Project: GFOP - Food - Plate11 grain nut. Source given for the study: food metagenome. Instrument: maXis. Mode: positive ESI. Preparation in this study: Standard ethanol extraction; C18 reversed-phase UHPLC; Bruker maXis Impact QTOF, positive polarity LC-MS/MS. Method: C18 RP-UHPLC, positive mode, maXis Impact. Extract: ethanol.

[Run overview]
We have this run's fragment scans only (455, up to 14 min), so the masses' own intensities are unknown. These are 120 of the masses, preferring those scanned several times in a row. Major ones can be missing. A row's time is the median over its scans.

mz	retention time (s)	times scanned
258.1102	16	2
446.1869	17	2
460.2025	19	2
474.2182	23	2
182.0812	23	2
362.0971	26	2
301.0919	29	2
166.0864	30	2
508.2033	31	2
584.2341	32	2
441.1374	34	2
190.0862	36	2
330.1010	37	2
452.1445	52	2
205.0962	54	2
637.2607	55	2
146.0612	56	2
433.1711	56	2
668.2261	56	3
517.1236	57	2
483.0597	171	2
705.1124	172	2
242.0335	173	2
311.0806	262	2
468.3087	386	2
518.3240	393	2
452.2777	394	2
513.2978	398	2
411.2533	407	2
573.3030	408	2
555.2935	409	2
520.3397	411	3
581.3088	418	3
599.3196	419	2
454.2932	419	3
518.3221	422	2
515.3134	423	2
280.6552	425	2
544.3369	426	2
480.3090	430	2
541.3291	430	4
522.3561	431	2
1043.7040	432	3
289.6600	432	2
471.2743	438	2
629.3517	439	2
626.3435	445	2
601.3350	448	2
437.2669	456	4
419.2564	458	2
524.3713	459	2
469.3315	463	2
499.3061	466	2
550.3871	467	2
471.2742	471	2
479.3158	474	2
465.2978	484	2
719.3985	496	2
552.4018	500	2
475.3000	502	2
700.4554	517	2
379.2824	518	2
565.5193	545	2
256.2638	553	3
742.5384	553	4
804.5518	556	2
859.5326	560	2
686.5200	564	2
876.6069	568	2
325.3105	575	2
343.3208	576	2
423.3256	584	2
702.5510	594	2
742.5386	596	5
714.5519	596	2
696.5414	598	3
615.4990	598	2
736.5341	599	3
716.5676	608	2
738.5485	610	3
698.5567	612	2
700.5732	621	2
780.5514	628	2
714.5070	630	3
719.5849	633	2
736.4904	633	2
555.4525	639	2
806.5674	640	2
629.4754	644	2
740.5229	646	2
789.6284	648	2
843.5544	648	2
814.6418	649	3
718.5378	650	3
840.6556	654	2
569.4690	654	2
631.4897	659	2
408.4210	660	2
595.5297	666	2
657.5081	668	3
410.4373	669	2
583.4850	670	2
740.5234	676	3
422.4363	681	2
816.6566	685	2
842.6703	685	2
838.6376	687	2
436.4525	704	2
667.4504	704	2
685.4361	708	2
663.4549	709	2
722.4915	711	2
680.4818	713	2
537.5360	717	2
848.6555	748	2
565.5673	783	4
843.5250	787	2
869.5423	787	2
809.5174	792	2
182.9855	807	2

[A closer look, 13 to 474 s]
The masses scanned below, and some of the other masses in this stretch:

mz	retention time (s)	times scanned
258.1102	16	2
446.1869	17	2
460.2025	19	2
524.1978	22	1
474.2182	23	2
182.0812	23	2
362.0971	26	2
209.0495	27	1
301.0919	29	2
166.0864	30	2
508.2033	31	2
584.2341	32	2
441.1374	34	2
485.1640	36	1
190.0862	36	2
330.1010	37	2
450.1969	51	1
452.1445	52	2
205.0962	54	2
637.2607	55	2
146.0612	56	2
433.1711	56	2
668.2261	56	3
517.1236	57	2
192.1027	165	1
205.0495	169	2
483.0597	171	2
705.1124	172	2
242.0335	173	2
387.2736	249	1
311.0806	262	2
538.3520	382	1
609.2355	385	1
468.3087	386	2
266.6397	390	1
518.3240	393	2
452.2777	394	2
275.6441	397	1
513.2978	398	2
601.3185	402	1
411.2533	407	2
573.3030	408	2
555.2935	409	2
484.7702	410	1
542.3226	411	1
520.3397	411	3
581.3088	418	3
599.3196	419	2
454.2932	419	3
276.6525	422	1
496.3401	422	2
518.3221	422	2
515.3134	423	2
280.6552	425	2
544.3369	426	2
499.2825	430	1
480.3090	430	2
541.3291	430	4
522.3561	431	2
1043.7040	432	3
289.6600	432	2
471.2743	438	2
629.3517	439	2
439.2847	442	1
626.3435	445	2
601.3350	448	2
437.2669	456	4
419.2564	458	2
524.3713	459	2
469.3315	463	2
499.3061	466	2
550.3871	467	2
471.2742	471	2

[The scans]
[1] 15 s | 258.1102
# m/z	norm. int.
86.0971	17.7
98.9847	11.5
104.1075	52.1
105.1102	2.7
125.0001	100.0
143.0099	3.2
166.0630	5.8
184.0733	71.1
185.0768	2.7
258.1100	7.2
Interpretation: Glycero-3-phosphocholine, C8H20NO6P, [M+H]+, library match (level 2). SMILES C[N+](C)(C)CCOP(=O)([O-])OCC(O)CO Isomers are not excluded.
Peak formulas, by exact mass:
  258.1100: C8H21NO6P+ (precursor)
  184.0733: C5H15NO4P+ phosphocholine head group
  166.0630: C5H13NO3P+ (*P(=O)([O-])OCC[N+](C)(C)C)
  125.0001: C2H6O4P+
  104.1075: C5H14NO+ choline
  98.9847: H4O4P+
  86.0971: C5H12N+

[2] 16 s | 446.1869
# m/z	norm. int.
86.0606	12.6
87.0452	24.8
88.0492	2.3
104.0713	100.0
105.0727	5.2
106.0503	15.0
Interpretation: Low-mass fragments fit 106.0503 C3H8NO3+, 104.0713 C4H10NO2+, 86.0606 C4H8NO+. Ranked ion formulas (unconfirmed): C16H32NO13+, score 0.70.

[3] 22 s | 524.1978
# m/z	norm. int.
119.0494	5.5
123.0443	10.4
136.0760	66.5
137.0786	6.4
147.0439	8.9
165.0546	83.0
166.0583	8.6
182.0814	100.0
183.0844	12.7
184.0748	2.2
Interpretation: Low-mass fragments fit 136.0760 C8H10NO+, 123.0443 C7H7O2+. Often a marker: 136.0760 (tyrosine immonium); isomers are possible.

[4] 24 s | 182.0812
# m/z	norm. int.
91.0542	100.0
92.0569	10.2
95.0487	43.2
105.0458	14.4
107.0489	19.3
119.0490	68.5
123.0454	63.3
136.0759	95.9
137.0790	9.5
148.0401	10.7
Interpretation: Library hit: Tyrosine; C9H11NO3; [M+H]+; NC(Cc1ccc(O)cc1)C(=O)O.
Peak formulas, by exact mass:
  136.0759: C8H10NO+ tyrosine immonium
  119.0490: C8H7O+ (loss of CH5NO2)
  95.0487: C6H7O+ (*c1ccc(O)cc1)
  91.0542: C7H7+ benzyl/tropylium

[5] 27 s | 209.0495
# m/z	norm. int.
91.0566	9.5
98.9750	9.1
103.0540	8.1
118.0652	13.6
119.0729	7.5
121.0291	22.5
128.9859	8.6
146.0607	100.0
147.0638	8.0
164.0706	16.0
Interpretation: Low-mass fragments fit 118.0652 C8H8N+.

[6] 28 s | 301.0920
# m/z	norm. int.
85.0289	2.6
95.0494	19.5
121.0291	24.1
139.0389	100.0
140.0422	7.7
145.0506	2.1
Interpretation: Ion C13H17O8+, likely [M+H]+ of C13H16O8; structure open.
Chance of each structure for C13H16O8 [M+H]+:
  Benzoic acid + 1O, O-Hex, O=C(O)c1ccc(OC2OC(CO)C(O)C(O)C2O)cc1 (0.10)
  1-(4-Hydroxybenzoyl)glucose, O=C(OC1OC(CO)C(O)C(O)C1O)c1ccc(O)cc1 (0.09)
  none of these (0.81)
Peak formulas, by exact mass:
  139.0389: C7H7O3+
  121.0291: C7H5O2+
  95.0494: C6H7O+

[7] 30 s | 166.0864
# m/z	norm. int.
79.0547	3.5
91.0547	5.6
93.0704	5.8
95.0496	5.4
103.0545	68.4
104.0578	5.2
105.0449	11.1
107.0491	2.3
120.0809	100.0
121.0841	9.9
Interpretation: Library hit: Phenylalanine; C9H11NO2; [M+H]+; NC(Cc1ccccc1)C(=O)O. Regioisomers cannot be ruled out by MS2. (Carboxylic acids and derivatives).
Peak formulas, by exact mass:
  120.0809: C8H10N+ phenylalanine immonium
  103.0545: C8H7+ (loss of CH5NO2)
  95.0496: C6H7O+ (loss of C3H5NO)
  93.0704: C7H9+ (*Cc1ccccc1)
  91.0547: C7H7+ benzyl/tropylium
  79.0547: C6H7+ (*c1ccccc1)

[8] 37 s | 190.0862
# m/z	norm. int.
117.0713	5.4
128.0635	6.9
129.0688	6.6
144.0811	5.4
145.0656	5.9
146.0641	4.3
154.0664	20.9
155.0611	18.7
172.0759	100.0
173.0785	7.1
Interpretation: Ion C11H12NO2+, likely [M+H]+ of C11H11NO2; structure open. This scan alone may not settle the call.
Peak formulas, by exact mass:
  172.0759: C11H10NO+ (loss of H2O)
  154.0664: C11H8N+ (loss of 2 H2O)
  145.0656: C10H9O+ (loss of CH3NO)
  144.0811: C10H10N+ (loss of CH2O2)

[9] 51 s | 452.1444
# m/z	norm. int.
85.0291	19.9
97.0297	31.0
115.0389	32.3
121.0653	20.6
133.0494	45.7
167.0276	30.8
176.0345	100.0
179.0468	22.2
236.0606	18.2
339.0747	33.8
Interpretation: Low-mass fragments fit 121.0653 C8H9O+, 115.0389 C5H7O3+, 85.0291 C4H5O2+.

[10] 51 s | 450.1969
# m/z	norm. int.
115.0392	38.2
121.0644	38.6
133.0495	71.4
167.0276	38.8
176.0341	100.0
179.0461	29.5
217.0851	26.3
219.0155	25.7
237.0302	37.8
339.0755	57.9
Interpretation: Ion formula C19H32NO11+; adduct and structure open.

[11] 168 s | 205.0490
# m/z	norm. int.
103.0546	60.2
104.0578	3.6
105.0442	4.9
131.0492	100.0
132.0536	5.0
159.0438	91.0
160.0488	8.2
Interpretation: Ion C11H9O4+, likely [M+H]+ of C11H8O4; structure open.
Chance of each structure for C11H8O4 [M+H]+:
  2-(2-oxochromen-8-yl)acetic acid, O=C(O)Cc1cccc2ccc(=O)oc12 (0.25)
  2-(1-oxoisochromen-3-yl)acetic acid, O=C(O)Cc1cc2ccccc2c(=O)o1 (0.04)
  Spirodilactone, O=C1CCC2(O1)OC(=O)c1ccccc12 (0.03)
  none of these (0.68)
Peak formulas, by exact mass:
  159.0438: C10H7O2+ (loss of CH2O2)
  131.0492: C9H7O+ (loss of C2H2O3)
  103.0546: C8H7+

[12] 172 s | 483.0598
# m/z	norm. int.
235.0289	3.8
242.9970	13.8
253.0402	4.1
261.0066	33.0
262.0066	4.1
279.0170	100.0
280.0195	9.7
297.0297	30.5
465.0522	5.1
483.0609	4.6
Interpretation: Precursor ion composition C19H9F2N8O6+; no structure assigned.

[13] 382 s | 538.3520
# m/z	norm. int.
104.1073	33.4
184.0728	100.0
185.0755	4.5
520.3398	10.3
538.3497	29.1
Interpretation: Likely the lipid LPC 18:1;O (C26H52NO8P, [M+H]+).
Peak formulas, by exact mass:
  538.3497: C26H53NO8P+ (precursor)
  520.3398: C26H51NO7P+ (loss of H2O)
  184.0728: C5H15NO4P+
  104.1073: C5H14NO+

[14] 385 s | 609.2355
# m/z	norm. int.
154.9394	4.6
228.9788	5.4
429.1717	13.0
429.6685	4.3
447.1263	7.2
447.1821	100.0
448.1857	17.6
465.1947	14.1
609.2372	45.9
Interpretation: Neutral losses: C6H10O5 to 447.1821, C6H12O6 to 429.1717.

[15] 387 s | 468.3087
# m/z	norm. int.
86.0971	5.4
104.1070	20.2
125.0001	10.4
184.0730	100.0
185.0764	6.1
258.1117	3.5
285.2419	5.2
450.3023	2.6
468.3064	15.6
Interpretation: lysophosphatidylcholine; LPC 14:0; C22H46NO7P; [M+H]+. Branching and the place of the chain on the backbone are not determined.
Peak formulas, by exact mass:
  468.3064: C22H47NO7P+ (precursor)
  184.0730: C5H15NO4P+
  125.0001: C2H6O4P+
  104.1070: C5H14NO+
  86.0971: C5H12N+

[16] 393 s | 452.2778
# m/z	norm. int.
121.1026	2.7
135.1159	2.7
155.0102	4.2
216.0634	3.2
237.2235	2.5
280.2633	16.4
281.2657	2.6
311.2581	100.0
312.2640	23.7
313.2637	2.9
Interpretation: LPE 16:1, C21H42NO7P, [M+H]+; lysophosphatidylethanolamine by its class-specific fragments.
Peak formulas, by exact mass:
  311.2581: C19H35O3+
  280.2633: C18H34NO+
  155.0102: C3H8O5P+

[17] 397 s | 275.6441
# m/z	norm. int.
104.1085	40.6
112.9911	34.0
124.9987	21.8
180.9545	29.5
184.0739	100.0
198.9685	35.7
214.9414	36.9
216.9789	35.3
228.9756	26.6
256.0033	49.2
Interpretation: Not annotated.

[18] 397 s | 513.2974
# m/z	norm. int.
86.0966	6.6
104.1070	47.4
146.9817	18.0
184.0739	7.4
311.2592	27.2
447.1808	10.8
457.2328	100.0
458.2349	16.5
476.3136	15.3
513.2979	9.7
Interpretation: Low-mass fragments fit 104.1070 C5H14NO+, 86.0966 C5H12N+. Often a marker: 104.1070 (choline); isomers are possible.

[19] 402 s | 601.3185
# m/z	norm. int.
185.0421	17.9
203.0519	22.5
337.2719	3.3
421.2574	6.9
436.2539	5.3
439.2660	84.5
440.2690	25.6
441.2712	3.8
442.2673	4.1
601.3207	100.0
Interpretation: Ion C28H50NaO12+, likely [M+Na]+ of C28H50O12; structure open.

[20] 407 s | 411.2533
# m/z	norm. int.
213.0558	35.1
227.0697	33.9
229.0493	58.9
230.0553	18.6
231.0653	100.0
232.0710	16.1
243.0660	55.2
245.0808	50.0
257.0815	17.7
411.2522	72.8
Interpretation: Ion C26H35O4+, likely [M+H]+ of C26H34O4; structure open.
Chance of each structure for C26H34O4 [M+H]+:
  Oc1cc(O)c2c(c1)CCCCCCCCCC=CCCCc1cc(O)c-2c(O)c1 (0.20)
  Oc1cc(O)c2c(c1)CCCCCC=CCCCCCCCc1cc(O)c-2cc1O (0.12)
  none of these (0.68)
Peak formulas, by exact mass:
  411.2522: C26H35O4+ (precursor)
  257.0815: C15H13O4+
  245.0808: C14H13O4+
  243.0660: C14H11O4+
  231.0653: C13H11O4+
  229.0493: C13H9O4+
  213.0558: C13H9O3+

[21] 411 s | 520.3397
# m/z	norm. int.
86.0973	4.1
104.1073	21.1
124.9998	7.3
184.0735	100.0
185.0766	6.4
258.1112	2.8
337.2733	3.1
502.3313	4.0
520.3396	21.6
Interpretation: LPC 18:2, C26H50NO7P, [M+H]+; lysophosphatidylcholine by its class-specific fragments. Double-bond position and branching are not determined.
Peak formulas, by exact mass:
  520.3396: C26H51NO7P+ (precursor)
  502.3313: C26H49NO6P+ (loss of H2O)
  184.0735: C5H15NO4P+
  124.9998: C2H6O4P+
  104.1073: C5H14NO+
  86.0973: C5H12N+

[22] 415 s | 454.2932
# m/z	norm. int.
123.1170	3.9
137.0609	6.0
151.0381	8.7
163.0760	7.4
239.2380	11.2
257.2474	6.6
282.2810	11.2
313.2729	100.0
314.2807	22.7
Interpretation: LPE 16:0, C21H44NO7P, [M+H]+; lysophosphatidylethanolamine by its class-specific fragments.
Peak formulas, by exact mass:
  257.2474: C16H33O2+
  239.2380: C16H31O+
  163.0760: C10H11O2+
  137.0609: C8H9O2+

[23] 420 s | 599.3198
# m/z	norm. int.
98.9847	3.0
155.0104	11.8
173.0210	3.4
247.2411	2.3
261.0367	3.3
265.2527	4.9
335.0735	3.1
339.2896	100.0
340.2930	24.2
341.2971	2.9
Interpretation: Ion C27H52O12P+, likely [M+H]+ of C27H51O12P; structure open. Class: Glycerophospholipids.
Peak formulas, by exact mass:
  339.2896: C21H39O3+
  265.2527: C18H33O+
  155.0104: C3H8O5P+

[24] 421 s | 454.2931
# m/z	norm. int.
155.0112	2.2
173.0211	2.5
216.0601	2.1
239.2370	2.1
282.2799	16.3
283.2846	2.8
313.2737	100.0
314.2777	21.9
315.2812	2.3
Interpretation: LPE 16:0, C21H44NO7P, [M+H]+; lysophosphatidylethanolamine by its class-specific fragments. Branching and the place of the chain on the backbone are not determined.
Peak formulas, by exact mass:
  313.2737: C19H37O3+
  282.2799: C18H36NO+

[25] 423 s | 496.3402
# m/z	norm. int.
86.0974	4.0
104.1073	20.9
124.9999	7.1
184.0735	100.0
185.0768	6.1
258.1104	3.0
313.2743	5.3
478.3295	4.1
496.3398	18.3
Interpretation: Level 3: LPC 16:0 | C24H50NO7P | [M+H]+. Branching and the place of the chain on the backbone are not determined.
Peak formulas, by exact mass:
  496.3398: C24H51NO7P+ (precursor)
  478.3295: C24H49NO6P+ (loss of H2O)
  313.2743: C19H37O3+
  184.0735: C5H15NO4P+
  124.9999: C2H6O4P+
  104.1073: C5H14NO+
  86.0974: C5H12N+

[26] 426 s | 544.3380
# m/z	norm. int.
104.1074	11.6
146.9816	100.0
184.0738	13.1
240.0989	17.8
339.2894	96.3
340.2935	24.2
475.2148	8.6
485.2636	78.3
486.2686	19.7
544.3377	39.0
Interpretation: Ion C26H52NNaO7P+, likely [M+Na]+ of C26H52NO7P; structure open. Class: Glycerophospholipids.
Peak formulas, by exact mass:
  544.3377: C26H52NNaO7P+ (precursor)
  485.2636: C23H43NaO7P+ (loss of C3H9N)
  339.2894: C21H39O3+
  146.9816: C2H5NaO4P+
  104.1074: C5H14NO+

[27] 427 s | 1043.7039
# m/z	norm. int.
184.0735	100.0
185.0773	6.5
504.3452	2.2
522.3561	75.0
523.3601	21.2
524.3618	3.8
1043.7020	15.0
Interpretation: Ion formula C52H105N2O14P2+; adduct and structure open. Class: Glycerophospholipids.
Peak formulas, by exact mass:
  1043.7020: C52H105N2O14P2+ (precursor)
  184.0735: C5H15NO4P+

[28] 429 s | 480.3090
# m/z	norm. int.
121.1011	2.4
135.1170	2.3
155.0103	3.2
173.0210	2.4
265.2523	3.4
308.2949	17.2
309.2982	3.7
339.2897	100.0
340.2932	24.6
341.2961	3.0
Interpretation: LPE 18:1, C23H46NO7P, [M+H]+; lysophosphatidylethanolamine by its class-specific fragments.
Peak formulas, by exact mass:
  339.2897: C21H39O3+
  308.2949: C20H38NO+

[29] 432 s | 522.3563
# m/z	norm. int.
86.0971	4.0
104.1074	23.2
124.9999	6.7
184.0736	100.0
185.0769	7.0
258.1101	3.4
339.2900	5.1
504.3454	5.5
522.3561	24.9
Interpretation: LPC 18:1, C26H52NO7P, [M+H]+; lysophosphatidylcholine by its class-specific fragments. The chain is known only by its carbons and double bonds.
Peak formulas, by exact mass:
  522.3561: C26H53NO7P+ (precursor)
  504.3454: C26H51NO6P+ (loss of H2O)
  339.2900: C21H39O3+
  184.0736: C5H15NO4P+
  124.9999: C2H6O4P+
  104.1074: C5H14NO+

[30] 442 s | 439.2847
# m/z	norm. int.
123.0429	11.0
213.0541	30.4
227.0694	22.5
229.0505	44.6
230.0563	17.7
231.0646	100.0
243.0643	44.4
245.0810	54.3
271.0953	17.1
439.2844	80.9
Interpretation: Ion C28H39O4+, likely [M+H]+ of C28H38O4; structure open.

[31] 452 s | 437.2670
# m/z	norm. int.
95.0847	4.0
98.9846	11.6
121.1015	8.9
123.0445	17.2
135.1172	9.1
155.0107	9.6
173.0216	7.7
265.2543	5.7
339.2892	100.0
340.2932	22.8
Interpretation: Ion C21H42O7P+, likely [M+H]+ of C21H41O7P; structure open.
Peak formulas, by exact mass:
  339.2892: C21H39O3+ (loss of H3PO4)
  173.0216: C3H10O6P+
  155.0107: C3H8O5P+
  135.1172: C10H15+
  123.0445: C7H7O2+
  121.1015: C9H13+
  98.9846: H4O4P+

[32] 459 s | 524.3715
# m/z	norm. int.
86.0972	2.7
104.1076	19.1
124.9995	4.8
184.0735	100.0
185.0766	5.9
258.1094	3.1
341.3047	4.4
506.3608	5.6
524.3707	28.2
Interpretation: Fragments are those of a lysophosphatidylcholine. Mass fits LPC 18:0, C26H54NO7P, as [M+H]+.
Peak formulas, by exact mass:
  524.3707: C26H55NO7P+ (precursor)
  506.3608: C26H53NO6P+ (loss of H2O)
  341.3047: C21H41O3+
  184.0735: C5H15NO4P+
  124.9995: C2H6O4P+
  104.1076: C5H14NO+

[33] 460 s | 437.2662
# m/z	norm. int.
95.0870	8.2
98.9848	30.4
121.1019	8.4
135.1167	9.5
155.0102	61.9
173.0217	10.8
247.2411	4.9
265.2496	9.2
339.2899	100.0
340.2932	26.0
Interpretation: Tentative: LPA 18:1 (C21H41O7P, [M+H]+). The chain is known only by its carbons and double bonds. Compound class: lysophosphatidic acid.
Peak formulas, by exact mass:
  339.2899: C21H39O3+ (loss of H3PO4)
  173.0217: C3H10O6P+
  155.0102: C3H8O5P+
  135.1167: C10H15+
  121.1019: C9H13+
  98.9848: H4O4P+

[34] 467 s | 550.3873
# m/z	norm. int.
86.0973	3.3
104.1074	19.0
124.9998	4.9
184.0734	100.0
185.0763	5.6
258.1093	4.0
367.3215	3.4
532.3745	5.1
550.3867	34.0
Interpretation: lysophosphatidylcholine; LPC 20:1; C28H56NO7P; [M+H]+.
Peak formulas, by exact mass:
  550.3867: C28H57NO7P+ (precursor)
  184.0734: C5H15NO4P+
  124.9998: C2H6O4P+
  104.1074: C5H14NO+

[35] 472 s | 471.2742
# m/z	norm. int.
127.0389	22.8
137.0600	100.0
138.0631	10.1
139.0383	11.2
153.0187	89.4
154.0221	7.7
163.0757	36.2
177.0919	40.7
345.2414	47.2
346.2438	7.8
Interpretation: Ion C28H39O6+, likely [M+H]+ of C28H38O6; structure open. Class: Organooxygen compounds.
Peak formulas, by exact mass:
  177.0919: C11H13O2+
  163.0757: C10H11O2+
  153.0187: C7H5O4+
  137.0600: C8H9O2+
  127.0389: C6H7O3+

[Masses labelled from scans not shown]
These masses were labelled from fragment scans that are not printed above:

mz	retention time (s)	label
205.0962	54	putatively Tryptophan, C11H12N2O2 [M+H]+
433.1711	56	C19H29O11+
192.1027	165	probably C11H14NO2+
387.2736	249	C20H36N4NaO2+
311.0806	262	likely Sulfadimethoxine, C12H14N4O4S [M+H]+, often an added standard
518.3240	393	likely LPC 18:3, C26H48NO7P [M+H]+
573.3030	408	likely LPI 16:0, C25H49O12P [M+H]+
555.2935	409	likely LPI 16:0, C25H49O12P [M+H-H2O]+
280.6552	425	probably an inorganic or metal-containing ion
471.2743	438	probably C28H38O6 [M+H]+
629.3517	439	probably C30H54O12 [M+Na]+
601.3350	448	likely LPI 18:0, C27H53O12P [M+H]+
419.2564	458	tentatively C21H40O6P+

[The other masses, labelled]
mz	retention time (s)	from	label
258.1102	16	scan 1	putatively Glycero-3-phosphocholine, C8H20NO6P [M+H]+
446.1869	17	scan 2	not assigned
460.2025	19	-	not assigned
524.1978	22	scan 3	not assigned
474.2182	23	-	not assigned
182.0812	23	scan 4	putatively Tyrosine, C9H11NO3 [M+H]+
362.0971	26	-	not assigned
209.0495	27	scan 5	not assigned
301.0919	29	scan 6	probably C13H16O8 [M+H]+
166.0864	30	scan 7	putatively Phenylalanine, C9H11NO2 [M+H]+
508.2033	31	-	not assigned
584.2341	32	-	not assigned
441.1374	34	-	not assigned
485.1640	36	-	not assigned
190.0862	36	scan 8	probably C11H11NO2 [M+H]+
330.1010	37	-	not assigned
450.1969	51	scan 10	probably C19H32NO11+
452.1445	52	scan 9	not assigned
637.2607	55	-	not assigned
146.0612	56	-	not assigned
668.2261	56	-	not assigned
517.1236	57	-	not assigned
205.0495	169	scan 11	probably C11H8O4 [M+H]+
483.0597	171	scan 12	C19H9F2N8O6+
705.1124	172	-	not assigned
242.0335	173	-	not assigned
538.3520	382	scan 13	likely LPC 18:1;O, C26H52NO8P [M+H]+
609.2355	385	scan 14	not assigned
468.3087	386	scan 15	LPC 14:0, C22H46NO7P [M+H]+
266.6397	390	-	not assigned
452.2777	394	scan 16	LPE 16:1, C21H42NO7P [M+H]+
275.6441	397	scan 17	not assigned
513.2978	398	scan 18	not assigned
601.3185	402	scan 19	probably C28H50O12 [M+Na]+
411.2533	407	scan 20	probably C26H34O4 [M+H]+
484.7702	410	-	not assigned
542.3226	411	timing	probably [M+Na]+ of the molecule that gives 520.3397 (LPC 18:2)
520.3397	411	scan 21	LPC 18:2, C26H50NO7P [M+H]+
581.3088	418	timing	probably [M+H-H2O]+ of the molecule that gives 599.3196 (C27H51O12P)
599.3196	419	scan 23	probably C27H51O12P [M+H]+
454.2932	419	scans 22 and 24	LPE 16:0, C21H44NO7P [M+H]+
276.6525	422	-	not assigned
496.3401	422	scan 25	LPC 16:0, C24H50NO7P [M+H]+
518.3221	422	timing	probably [M+Na]+ of the molecule that gives 496.3401 (LPC 16:0)
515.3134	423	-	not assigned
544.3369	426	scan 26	probably C26H52NO7P [M+Na]+
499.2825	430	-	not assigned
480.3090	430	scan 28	LPE 18:1, C23H46NO7P [M+H]+
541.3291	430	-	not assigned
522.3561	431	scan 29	LPC 18:1, C26H52NO7P [M+H]+
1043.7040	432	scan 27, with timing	probably [2M+H]+ of the molecule that gives 522.3561 (LPC 18:1)
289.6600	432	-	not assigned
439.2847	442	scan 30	probably C28H38O4 [M+H]+
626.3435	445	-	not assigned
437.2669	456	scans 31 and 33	tentatively LPA 18:1 or an isomer, C21H41O7P [M+H]+
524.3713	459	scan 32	LPC 18:0, C26H54NO7P [M+H]+
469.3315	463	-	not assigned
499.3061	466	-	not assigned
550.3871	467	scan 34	LPC 20:1, C28H56NO7P [M+H]+
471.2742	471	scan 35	probably C28H38O6 [M+H]+

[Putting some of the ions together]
- At 411 s, 2 masses probably come from one molecule, LPC 18:2 (C26H50NO7P): 520.3397 [M+H]+ and 542.3226 [M+Na]+.
- At 419 s, 2 masses probably come from one molecule, C27H51O12P: 599.3196 [M+H]+ and 581.3088 [M+H-H2O]+.
- At 422 s, 2 masses probably come from one molecule, LPC 16:0 (C24H50NO7P): 496.3401 [M+H]+ and 518.3221 [M+Na]+.
- At 431 s, 2 masses probably come from one molecule, LPC 18:1 (C26H52NO7P): 522.3561 [M+H]+ and 1043.7040 [2M+H]+.